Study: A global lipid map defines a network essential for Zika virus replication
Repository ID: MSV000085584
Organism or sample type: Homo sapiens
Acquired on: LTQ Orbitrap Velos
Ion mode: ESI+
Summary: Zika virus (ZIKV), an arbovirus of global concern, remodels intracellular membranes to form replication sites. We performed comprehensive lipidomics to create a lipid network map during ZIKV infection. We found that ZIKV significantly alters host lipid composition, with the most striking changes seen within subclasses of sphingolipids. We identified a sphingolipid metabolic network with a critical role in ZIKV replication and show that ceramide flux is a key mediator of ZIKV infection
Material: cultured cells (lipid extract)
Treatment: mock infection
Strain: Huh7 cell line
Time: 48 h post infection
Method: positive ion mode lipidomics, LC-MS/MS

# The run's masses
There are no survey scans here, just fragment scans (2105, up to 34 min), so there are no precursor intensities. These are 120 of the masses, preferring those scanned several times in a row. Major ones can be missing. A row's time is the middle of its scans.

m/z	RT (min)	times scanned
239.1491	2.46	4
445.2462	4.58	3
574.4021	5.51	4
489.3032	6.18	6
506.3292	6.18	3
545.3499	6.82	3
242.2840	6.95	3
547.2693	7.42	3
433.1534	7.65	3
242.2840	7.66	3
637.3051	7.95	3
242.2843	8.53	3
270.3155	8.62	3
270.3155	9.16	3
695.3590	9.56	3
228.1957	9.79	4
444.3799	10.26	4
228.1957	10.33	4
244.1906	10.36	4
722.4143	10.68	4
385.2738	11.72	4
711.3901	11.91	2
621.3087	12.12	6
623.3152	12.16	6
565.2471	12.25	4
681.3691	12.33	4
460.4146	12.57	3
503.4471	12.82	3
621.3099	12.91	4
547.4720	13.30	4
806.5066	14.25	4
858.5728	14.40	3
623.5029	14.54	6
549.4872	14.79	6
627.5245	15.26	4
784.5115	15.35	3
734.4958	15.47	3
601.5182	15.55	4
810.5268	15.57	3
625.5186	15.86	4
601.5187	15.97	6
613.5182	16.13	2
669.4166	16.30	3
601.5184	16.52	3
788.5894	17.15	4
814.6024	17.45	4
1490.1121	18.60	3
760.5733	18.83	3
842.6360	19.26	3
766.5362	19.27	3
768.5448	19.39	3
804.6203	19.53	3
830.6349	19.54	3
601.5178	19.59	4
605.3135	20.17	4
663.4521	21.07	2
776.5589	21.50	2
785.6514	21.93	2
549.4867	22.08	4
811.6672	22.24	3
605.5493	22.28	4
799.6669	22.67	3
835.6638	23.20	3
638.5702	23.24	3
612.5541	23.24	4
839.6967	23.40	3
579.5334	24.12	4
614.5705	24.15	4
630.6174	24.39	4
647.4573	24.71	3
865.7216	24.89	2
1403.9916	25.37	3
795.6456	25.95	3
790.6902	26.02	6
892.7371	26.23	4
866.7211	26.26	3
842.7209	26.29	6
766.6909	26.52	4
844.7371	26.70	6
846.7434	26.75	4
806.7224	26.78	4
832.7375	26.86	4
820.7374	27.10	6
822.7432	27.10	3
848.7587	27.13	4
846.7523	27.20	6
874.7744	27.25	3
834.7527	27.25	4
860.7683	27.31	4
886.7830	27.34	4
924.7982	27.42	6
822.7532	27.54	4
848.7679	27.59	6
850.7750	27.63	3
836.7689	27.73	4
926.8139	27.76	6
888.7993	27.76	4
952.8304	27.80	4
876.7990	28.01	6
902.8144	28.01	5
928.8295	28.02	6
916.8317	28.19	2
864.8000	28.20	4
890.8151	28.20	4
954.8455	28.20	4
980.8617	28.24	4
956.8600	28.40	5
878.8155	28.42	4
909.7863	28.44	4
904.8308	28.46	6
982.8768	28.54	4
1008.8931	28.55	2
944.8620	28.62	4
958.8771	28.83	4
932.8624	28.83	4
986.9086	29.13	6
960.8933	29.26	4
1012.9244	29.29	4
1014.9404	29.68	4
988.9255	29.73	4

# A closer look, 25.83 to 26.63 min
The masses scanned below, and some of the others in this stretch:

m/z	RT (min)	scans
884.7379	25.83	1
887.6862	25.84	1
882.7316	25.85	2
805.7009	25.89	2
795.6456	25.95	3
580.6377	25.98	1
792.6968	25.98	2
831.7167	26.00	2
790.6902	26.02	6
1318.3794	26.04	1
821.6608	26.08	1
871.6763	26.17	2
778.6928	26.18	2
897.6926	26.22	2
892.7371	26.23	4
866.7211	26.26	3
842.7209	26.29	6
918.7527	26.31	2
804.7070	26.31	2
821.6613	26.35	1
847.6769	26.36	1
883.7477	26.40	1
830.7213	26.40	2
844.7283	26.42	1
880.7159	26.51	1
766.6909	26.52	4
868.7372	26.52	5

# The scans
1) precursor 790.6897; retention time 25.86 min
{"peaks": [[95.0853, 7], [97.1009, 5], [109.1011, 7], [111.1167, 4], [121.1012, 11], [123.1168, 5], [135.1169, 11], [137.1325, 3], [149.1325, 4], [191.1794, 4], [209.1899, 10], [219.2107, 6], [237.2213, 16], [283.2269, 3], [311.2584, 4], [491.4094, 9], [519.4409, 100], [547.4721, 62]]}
Level 3: TG 46:3 | C49H88O6 | [M+NH4]+.
Assigned peaks:
547.4721 = C35H63O4+
519.4409 = C33H59O4+
491.4094 = C31H55O4+
311.2584 = C19H35O3+
237.2213 = C16H29O+
219.2107 = C16H27+
209.1899 = C14H25O+
191.1794 = C14H23+
149.1325 = C11H17+
135.1169 = C10H15+
123.1168 = C9H15+
121.1012 = C9H13+
109.1011 = C8H13+
97.1009 = C7H13+
95.0853 = C7H11+

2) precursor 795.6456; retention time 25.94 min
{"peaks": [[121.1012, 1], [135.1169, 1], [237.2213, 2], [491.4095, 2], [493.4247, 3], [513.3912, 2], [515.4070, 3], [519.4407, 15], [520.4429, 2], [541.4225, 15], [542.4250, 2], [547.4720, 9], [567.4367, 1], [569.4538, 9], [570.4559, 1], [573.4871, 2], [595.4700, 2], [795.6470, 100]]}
Appears at about the same time as scan 1, and together they fit one molecule, C49H88O6, as [M+NH4]+ there and [M+Na]+ here. That would make the ion C49H88NaO6+.
Assigned peaks:
795.6470 = C49H88NaO6+ precursor
595.4700 = C37H64NaO4+
567.4367 = C35H60NaO4+
491.4095 = C31H55O4+
237.2213 = C16H29O+
135.1169 = C10H15+
121.1012 = C9H13+

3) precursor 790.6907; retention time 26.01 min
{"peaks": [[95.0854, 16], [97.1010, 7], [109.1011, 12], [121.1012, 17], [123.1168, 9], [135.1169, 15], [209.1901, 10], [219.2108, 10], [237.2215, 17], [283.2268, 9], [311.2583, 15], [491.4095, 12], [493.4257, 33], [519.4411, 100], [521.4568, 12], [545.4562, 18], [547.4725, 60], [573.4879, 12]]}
triacylglycerol; TG 46:3; C49H88O6; [M+NH4]+. Sum composition; the individual chains are not resolved.
Assigned peaks:
573.4879 = C37H65O4+
547.4725 = C35H63O4+
545.4562 = C35H61O4+
521.4568 = C33H61O4+
519.4411 = C33H59O4+
493.4257 = C31H57O4+
491.4095 = C31H55O4+
311.2583 = C19H35O3+
283.2268 = C17H31O3+
237.2215 = C16H29O+
219.2108 = C16H27+
209.1901 = C14H25O+
135.1169 = C10H15+
123.1168 = C9H15+
121.1012 = C9H13+
109.1011 = C8H13+
97.1010 = C7H13+
95.0854 = C7H11+

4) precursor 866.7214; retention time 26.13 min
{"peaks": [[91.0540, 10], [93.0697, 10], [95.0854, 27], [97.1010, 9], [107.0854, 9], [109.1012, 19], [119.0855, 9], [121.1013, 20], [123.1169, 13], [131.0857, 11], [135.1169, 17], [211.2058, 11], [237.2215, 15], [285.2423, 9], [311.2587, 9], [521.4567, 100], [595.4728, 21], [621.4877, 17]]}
Level 3: TG 52:7 | C55H92O6 | [M+NH4]+. Sum composition; the individual chains are not resolved.
Assigned peaks:
621.4877 = C41H65O4+
595.4728 = C39H63O4+
521.4567 = C33H61O4+
311.2587 = C19H35O3+
285.2423 = C17H33O3+
237.2215 = C16H29O+
211.2058 = C14H27O+
135.1169 = C10H15+
131.0857 = C10H11+
123.1169 = C9H15+
121.1013 = C9H13+
119.0855 = C9H11+
109.1012 = C8H13+
107.0854 = C8H11+
97.1010 = C7H13+
95.0854 = C7H11+
93.0697 = C7H9+
91.0540 = C7H7+

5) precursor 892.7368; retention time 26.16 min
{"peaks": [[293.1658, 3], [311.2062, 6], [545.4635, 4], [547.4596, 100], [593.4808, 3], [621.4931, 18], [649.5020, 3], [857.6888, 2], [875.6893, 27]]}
Ion formula C57H98NO6+; adduct and structure open. (p = 0.94).
Assigned peaks:
621.4931 = C37H67NO6+•
547.4596 = C34H61NO4+•

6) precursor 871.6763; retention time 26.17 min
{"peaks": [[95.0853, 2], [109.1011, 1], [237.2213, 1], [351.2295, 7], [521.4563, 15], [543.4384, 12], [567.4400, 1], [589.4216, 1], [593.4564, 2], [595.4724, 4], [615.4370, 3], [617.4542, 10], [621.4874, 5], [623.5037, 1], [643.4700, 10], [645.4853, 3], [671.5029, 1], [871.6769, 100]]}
Best ion formula, uncertain: C55H92NaO6+.
Assigned peaks:
871.6769 = C55H92NaO6+ precursor
671.5029 = C43H68NaO4+
643.4700 = C41H64NaO4+
615.4370 = C39H60NaO4+
589.4216 = C37H58NaO4+
351.2295 = C22H32NaO2+
237.2213 = C16H29O+
109.1011 = C8H13+
95.0853 = C7H11+

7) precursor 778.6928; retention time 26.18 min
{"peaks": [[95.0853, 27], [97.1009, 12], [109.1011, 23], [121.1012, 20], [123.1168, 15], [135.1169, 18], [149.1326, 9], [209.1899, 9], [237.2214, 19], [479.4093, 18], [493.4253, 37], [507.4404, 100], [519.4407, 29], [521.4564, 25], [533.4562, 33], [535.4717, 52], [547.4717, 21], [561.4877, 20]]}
Lipid: TG 45:2 (C48H88O6, [M+NH4]+). Sum composition; the individual chains are not resolved.
Assigned peaks:
561.4877 = C36H65O4+
547.4717 = C35H63O4+
535.4717 = C34H63O4+
533.4562 = C34H61O4+
521.4564 = C33H61O4+
519.4407 = C33H59O4+
507.4404 = C32H59O4+
493.4253 = C31H57O4+
479.4093 = C30H55O4+
237.2214 = C16H29O+
209.1899 = C14H25O+
149.1326 = C11H17+
135.1169 = C10H15+
123.1168 = C9H15+
121.1012 = C9H13+
109.1011 = C8H13+
97.1009 = C7H13+
95.0853 = C7H11+

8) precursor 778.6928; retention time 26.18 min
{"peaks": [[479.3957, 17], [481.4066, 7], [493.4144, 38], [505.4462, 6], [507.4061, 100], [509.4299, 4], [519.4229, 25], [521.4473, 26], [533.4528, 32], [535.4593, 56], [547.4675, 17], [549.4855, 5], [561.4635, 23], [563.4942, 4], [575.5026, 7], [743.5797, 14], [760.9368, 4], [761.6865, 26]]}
Ion formula C48H92NO6+; adduct and structure open. A better scan would help confirm this. (p = 0.97).
Assigned peaks:
761.6865 = C48H91NO5+•
575.5026 = C37H67O4+
549.4855 = C35H65O4+
535.4593 = C33H61NO4+•
507.4061 = C31H55O5+
505.4462 = C29H61O6+
493.4144 = C30H55NO4+•
479.3957 = C29H53NO4+•

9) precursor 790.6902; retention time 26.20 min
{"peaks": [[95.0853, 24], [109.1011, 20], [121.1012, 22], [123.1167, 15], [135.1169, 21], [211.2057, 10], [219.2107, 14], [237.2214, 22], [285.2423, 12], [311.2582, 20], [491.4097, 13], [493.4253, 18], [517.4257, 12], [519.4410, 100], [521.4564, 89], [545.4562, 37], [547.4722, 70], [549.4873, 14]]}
Level 3: TG 46:3 | C49H88O6 | [M+NH4]+.
Assigned peaks:
549.4873 = C35H65O4+
547.4722 = C35H63O4+
545.4562 = C35H61O4+
521.4564 = C33H61O4+
519.4410 = C33H59O4+
517.4257 = C33H57O4+
493.4253 = C31H57O4+
491.4097 = C31H55O4+
311.2582 = C19H35O3+
285.2423 = C17H33O3+
237.2214 = C16H29O+
219.2107 = C16H27+
211.2057 = C14H27O+
135.1169 = C10H15+
123.1167 = C9H15+
121.1012 = C9H13+
109.1011 = C8H13+
95.0853 = C7H11+

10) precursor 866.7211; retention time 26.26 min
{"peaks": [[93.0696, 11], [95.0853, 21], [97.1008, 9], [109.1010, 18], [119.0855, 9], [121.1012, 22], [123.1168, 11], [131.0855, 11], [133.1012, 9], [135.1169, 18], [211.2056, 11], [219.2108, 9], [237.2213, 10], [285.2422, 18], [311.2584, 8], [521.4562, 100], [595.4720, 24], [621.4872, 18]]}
triacylglycerol; TG 52:7; C55H92O6; [M+NH4]+. Sum composition; the individual chains are not resolved.
Assigned peaks:
621.4872 = C41H65O4+
595.4720 = C39H63O4+
521.4562 = C33H61O4+
311.2584 = C19H35O3+
285.2422 = C17H33O3+
237.2213 = C16H29O+
219.2108 = C16H27+
211.2056 = C14H27O+
135.1169 = C10H15+
133.1012 = C10H13+
131.0855 = C10H11+
123.1168 = C9H15+
121.1012 = C9H13+
119.0855 = C9H11+
109.1010 = C8H13+
97.1008 = C7H13+
95.0853 = C7H11+
93.0696 = C7H9+

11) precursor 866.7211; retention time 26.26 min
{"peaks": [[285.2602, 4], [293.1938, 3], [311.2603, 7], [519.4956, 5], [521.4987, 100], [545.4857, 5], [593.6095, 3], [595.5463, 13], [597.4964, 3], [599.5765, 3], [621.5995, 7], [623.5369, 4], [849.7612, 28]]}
Best ion formula, uncertain: C55H96NO6+.

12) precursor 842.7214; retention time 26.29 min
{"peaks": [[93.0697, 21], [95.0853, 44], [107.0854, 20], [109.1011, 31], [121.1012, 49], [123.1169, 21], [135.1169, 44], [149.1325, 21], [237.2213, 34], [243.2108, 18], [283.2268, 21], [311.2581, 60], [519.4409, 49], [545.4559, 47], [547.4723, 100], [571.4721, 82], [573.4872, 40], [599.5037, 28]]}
Level 3: TG 50:5 | C53H92O6 | [M+NH4]+. Sum composition; the individual chains are not resolved.
Assigned peaks:
599.5037 = C39H67O4+
573.4872 = C37H65O4+
571.4721 = C37H63O4+
547.4723 = C35H63O4+
545.4559 = C35H61O4+
519.4409 = C33H59O4+
311.2581 = C19H35O3+
283.2268 = C17H31O3+
243.2108 = C18H27+
237.2213 = C16H29O+
149.1325 = C11H17+
135.1169 = C10H15+
123.1169 = C9H15+
121.1012 = C9H13+
109.1011 = C8H13+
107.0854 = C8H11+
95.0853 = C7H11+
93.0697 = C7H9+

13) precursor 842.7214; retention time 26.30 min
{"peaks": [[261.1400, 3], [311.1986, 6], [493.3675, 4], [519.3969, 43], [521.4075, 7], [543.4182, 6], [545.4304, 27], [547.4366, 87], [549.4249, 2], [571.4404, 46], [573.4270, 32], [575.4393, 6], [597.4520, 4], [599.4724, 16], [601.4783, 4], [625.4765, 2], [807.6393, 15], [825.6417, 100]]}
Best ion formula, uncertain: C53H96NO6+.

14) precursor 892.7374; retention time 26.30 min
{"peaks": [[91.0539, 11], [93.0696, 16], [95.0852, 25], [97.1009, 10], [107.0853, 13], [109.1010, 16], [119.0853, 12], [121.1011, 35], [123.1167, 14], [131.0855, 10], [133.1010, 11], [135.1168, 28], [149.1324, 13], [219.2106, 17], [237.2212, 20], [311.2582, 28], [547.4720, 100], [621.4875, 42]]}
[M+NH4]+ of TG 54:8, C57H94O6 (rule-based lipid annotation). Sum composition; the individual chains are not resolved.
Assigned peaks:
621.4875 = C41H65O4+
547.4720 = C35H63O4+
311.2582 = C19H35O3+
237.2212 = C16H29O+
219.2106 = C16H27+
149.1324 = C11H17+
135.1168 = C10H15+
133.1010 = C10H13+
131.0855 = C10H11+
123.1167 = C9H15+
121.1011 = C9H13+
119.0853 = C9H11+
109.1010 = C8H13+
107.0853 = C8H11+
97.1009 = C7H13+
95.0852 = C7H11+
93.0696 = C7H9+
91.0539 = C7H7+

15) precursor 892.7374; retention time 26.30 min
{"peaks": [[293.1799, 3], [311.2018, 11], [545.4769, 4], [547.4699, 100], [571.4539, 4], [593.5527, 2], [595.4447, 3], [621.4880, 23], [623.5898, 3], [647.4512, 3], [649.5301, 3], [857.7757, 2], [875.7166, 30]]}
Lipid: TG 54:8 (C57H94O6, [M+NH4]+).
Assigned peaks:
621.4880 = C41H65O4+
547.4699 = C35H63O4+
311.2018 = C21H27O2+

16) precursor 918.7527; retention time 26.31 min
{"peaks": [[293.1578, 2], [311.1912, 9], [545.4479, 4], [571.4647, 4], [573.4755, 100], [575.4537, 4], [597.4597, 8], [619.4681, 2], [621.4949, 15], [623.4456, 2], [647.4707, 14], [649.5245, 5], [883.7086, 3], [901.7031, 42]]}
Ion formula C59H100NO6+; adduct and structure open. (p = 0.96).
Assigned peaks:
621.4949 = C37H67NO6+•
573.4755 = C36H63NO4+•

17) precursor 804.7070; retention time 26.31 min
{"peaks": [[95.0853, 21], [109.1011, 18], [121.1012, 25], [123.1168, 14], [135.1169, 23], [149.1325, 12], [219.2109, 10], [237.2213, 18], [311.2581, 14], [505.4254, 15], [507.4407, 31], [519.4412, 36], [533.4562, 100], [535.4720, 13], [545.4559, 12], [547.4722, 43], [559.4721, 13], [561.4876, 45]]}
triacylglycerol; TG 47:3; C50H90O6; [M+NH4]+.
Assigned peaks:
561.4876 = C36H65O4+
559.4721 = C36H63O4+
547.4722 = C35H63O4+
545.4559 = C35H61O4+
535.4720 = C34H63O4+
533.4562 = C34H61O4+
519.4412 = C33H59O4+
507.4407 = C32H59O4+
505.4254 = C32H57O4+
311.2581 = C19H35O3+
237.2213 = C16H29O+
219.2109 = C16H27+
149.1325 = C11H17+
135.1169 = C10H15+
123.1168 = C9H15+
121.1012 = C9H13+
109.1011 = C8H13+
95.0853 = C7H11+

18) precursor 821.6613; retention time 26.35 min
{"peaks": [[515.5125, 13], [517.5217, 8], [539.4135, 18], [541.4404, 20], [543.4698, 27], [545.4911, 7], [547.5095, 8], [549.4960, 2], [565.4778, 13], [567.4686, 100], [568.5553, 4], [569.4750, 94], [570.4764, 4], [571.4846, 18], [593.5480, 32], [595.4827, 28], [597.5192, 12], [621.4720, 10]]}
Ion formula C51H90NaO6+; adduct and structure open. A better scan would help confirm this.

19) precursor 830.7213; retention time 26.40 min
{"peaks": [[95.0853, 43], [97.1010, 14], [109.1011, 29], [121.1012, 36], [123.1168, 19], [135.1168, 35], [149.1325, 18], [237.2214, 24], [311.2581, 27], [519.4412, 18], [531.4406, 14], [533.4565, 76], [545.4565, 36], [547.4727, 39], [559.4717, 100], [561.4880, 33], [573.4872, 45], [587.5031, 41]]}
[M+NH4]+ of TG 49:4, C52H92O6 (rule-based lipid annotation). Only the total of carbons and double bonds is known.
Assigned peaks:
587.5031 = C38H67O4+
573.4872 = C37H65O4+
561.4880 = C36H65O4+
559.4717 = C36H63O4+
547.4727 = C35H63O4+
545.4565 = C35H61O4+
533.4565 = C34H61O4+
531.4406 = C34H59O4+
519.4412 = C33H59O4+
311.2581 = C19H35O3+
237.2214 = C16H29O+
149.1325 = C11H17+
135.1168 = C10H15+
123.1168 = C9H15+
121.1012 = C9H13+
109.1011 = C8H13+
97.1010 = C7H13+
95.0853 = C7H11+

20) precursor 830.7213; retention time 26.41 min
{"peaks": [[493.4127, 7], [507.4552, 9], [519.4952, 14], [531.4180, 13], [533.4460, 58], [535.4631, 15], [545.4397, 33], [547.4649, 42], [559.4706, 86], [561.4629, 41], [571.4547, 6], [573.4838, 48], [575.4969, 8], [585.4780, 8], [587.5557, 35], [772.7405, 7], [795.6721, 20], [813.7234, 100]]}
Ion formula C52H96NO6+; adduct and structure open.

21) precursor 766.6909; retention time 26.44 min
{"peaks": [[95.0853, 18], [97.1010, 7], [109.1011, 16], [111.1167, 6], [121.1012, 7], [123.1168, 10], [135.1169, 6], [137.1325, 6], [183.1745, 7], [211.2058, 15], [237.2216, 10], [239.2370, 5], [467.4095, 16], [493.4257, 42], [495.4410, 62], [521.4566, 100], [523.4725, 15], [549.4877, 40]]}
[M+NH4]+ of TG 44:1, C47H88O6 (rule-based lipid annotation).
Assigned peaks:
549.4877 = C35H65O4+
523.4725 = C33H63O4+
521.4566 = C33H61O4+
495.4410 = C31H59O4+
493.4257 = C31H57O4+
467.4095 = C29H55O4+
239.2370 = C16H31O+
237.2216 = C16H29O+
211.2058 = C14H27O+
183.1745 = C12H23O+
137.1325 = C10H17+
135.1169 = C10H15+
123.1168 = C9H15+
121.1012 = C9H13+
111.1167 = C8H15+
109.1011 = C8H13+
97.1010 = C7H13+
95.0853 = C7H11+

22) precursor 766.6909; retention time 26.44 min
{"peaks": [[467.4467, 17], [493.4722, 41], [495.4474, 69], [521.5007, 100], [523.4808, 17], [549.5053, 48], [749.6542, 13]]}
Ion formula C47H92NO6+; adduct and structure open.

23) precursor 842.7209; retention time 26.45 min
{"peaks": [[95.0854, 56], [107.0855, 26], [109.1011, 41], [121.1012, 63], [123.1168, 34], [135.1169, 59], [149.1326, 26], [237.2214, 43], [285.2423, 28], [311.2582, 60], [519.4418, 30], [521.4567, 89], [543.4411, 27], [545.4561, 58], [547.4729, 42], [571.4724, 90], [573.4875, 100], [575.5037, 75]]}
Lipid: TG 50:5 (C53H92O6, [M+NH4]+).
Assigned peaks:
575.5037 = C37H67O4+
573.4875 = C37H65O4+
571.4724 = C37H63O4+
547.4729 = C35H63O4+
545.4561 = C35H61O4+
543.4411 = C35H59O4+
521.4567 = C33H61O4+
519.4418 = C33H59O4+
311.2582 = C19H35O3+
285.2423 = C17H33O3+
237.2214 = C16H29O+
149.1326 = C11H17+
135.1169 = C10H15+
123.1168 = C9H15+
121.1012 = C9H13+
109.1011 = C8H13+
107.0855 = C8H11+
95.0854 = C7H11+

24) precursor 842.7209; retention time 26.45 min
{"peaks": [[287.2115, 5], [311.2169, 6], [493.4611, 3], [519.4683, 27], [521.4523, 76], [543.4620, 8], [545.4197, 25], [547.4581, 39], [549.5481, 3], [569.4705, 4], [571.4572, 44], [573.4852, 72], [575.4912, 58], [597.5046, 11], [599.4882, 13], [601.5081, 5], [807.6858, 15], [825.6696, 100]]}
Best ion formula, uncertain: C53H96NO6+. (p = 0.78).
Assigned peaks:
807.6858 = C53H91O5+ (loss of H2O + NH3)
599.4882 = C38H65NO4+•
575.4912 = C36H65NO4+•
573.4852 = C37H65O4+
571.4572 = C36H61NO4+•
547.4581 = C34H61NO4+•
545.4197 = C34H57O5+
543.4620 = C32H63O6+

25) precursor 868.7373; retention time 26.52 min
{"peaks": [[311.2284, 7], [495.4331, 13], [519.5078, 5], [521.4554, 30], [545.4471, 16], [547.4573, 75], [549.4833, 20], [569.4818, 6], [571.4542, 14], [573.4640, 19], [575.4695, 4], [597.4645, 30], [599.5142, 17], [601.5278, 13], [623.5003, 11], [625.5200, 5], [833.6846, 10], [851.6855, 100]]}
Best ion formula, uncertain: C55H98NO6+.

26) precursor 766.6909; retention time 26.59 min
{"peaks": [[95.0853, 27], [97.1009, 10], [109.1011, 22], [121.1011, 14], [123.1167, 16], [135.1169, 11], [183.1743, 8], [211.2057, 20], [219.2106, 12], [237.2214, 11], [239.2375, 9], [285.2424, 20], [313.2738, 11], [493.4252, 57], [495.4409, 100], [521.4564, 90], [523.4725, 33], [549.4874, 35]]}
Level 3: TG 44:1 | C47H88O6 | [M+NH4]+.
Assigned peaks:
549.4874 = C35H65O4+
523.4725 = C33H63O4+
521.4564 = C33H61O4+
495.4409 = C31H59O4+
493.4252 = C31H57O4+
313.2738 = C19H37O3+
285.2424 = C17H33O3+
239.2375 = C16H31O+
237.2214 = C16H29O+
219.2106 = C16H27+
211.2057 = C14H27O+
183.1743 = C12H23O+
135.1169 = C10H15+
123.1167 = C9H15+
121.1011 = C9H13+
109.1011 = C8H13+
97.1009 = C7H13+
95.0853 = C7H11+

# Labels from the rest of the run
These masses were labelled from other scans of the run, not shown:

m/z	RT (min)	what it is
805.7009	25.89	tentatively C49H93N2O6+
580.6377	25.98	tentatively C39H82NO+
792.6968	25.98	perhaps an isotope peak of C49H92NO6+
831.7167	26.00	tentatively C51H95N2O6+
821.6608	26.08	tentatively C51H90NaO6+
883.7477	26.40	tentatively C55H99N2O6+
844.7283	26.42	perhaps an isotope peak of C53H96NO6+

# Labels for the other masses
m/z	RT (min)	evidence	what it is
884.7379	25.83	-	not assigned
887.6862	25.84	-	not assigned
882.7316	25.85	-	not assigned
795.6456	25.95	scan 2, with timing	probably [M+Na]+ of the molecule that gives 790.6902 (TG 46:3)
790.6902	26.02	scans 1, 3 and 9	TG 46:3, C49H88O6 [M+NH4]+
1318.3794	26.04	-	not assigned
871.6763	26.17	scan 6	tentatively C55H92NaO6+
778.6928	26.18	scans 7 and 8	TG 45:2, C48H88O6 [M+NH4]+
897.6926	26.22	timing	probably [M+Na]+ of the molecule that gives 892.7371 (TG 54:8)
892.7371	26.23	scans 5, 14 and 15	TG 54:8, C57H94O6 [M+NH4]+
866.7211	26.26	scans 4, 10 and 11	TG 52:7, C55H92O6 [M+NH4]+
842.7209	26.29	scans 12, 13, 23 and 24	TG 50:5, C53H92O6 [M+NH4]+
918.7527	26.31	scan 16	C59H100NO6+
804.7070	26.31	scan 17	TG 47:3, C50H90O6 [M+NH4]+
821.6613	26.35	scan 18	probably C51H90NaO6+
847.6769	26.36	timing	probably [M+Na]+ of the molecule that gives 842.7209 (TG 50:5)
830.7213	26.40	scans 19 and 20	TG 49:4, C52H92O6 [M+NH4]+
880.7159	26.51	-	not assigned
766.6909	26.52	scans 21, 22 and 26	TG 44:1, C47H88O6 [M+NH4]+
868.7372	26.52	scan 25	tentatively C55H98NO6+

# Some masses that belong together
- At 26.02 min, 2 masses probably come from one molecule, TG 46:3 (C49H88O6): 790.6902 [M+NH4]+ and 795.6456 [M+Na]+.
- At 26.23 min, 2 masses probably come from one molecule, TG 54:8 (C57H94O6): 892.7371 [M+NH4]+ and 897.6926 [M+Na]+.
- At 26.29 min, 2 masses probably come from one molecule, TG 50:5 (C53H92O6): 842.7209 [M+NH4]+ and 847.6769 [M+Na]+.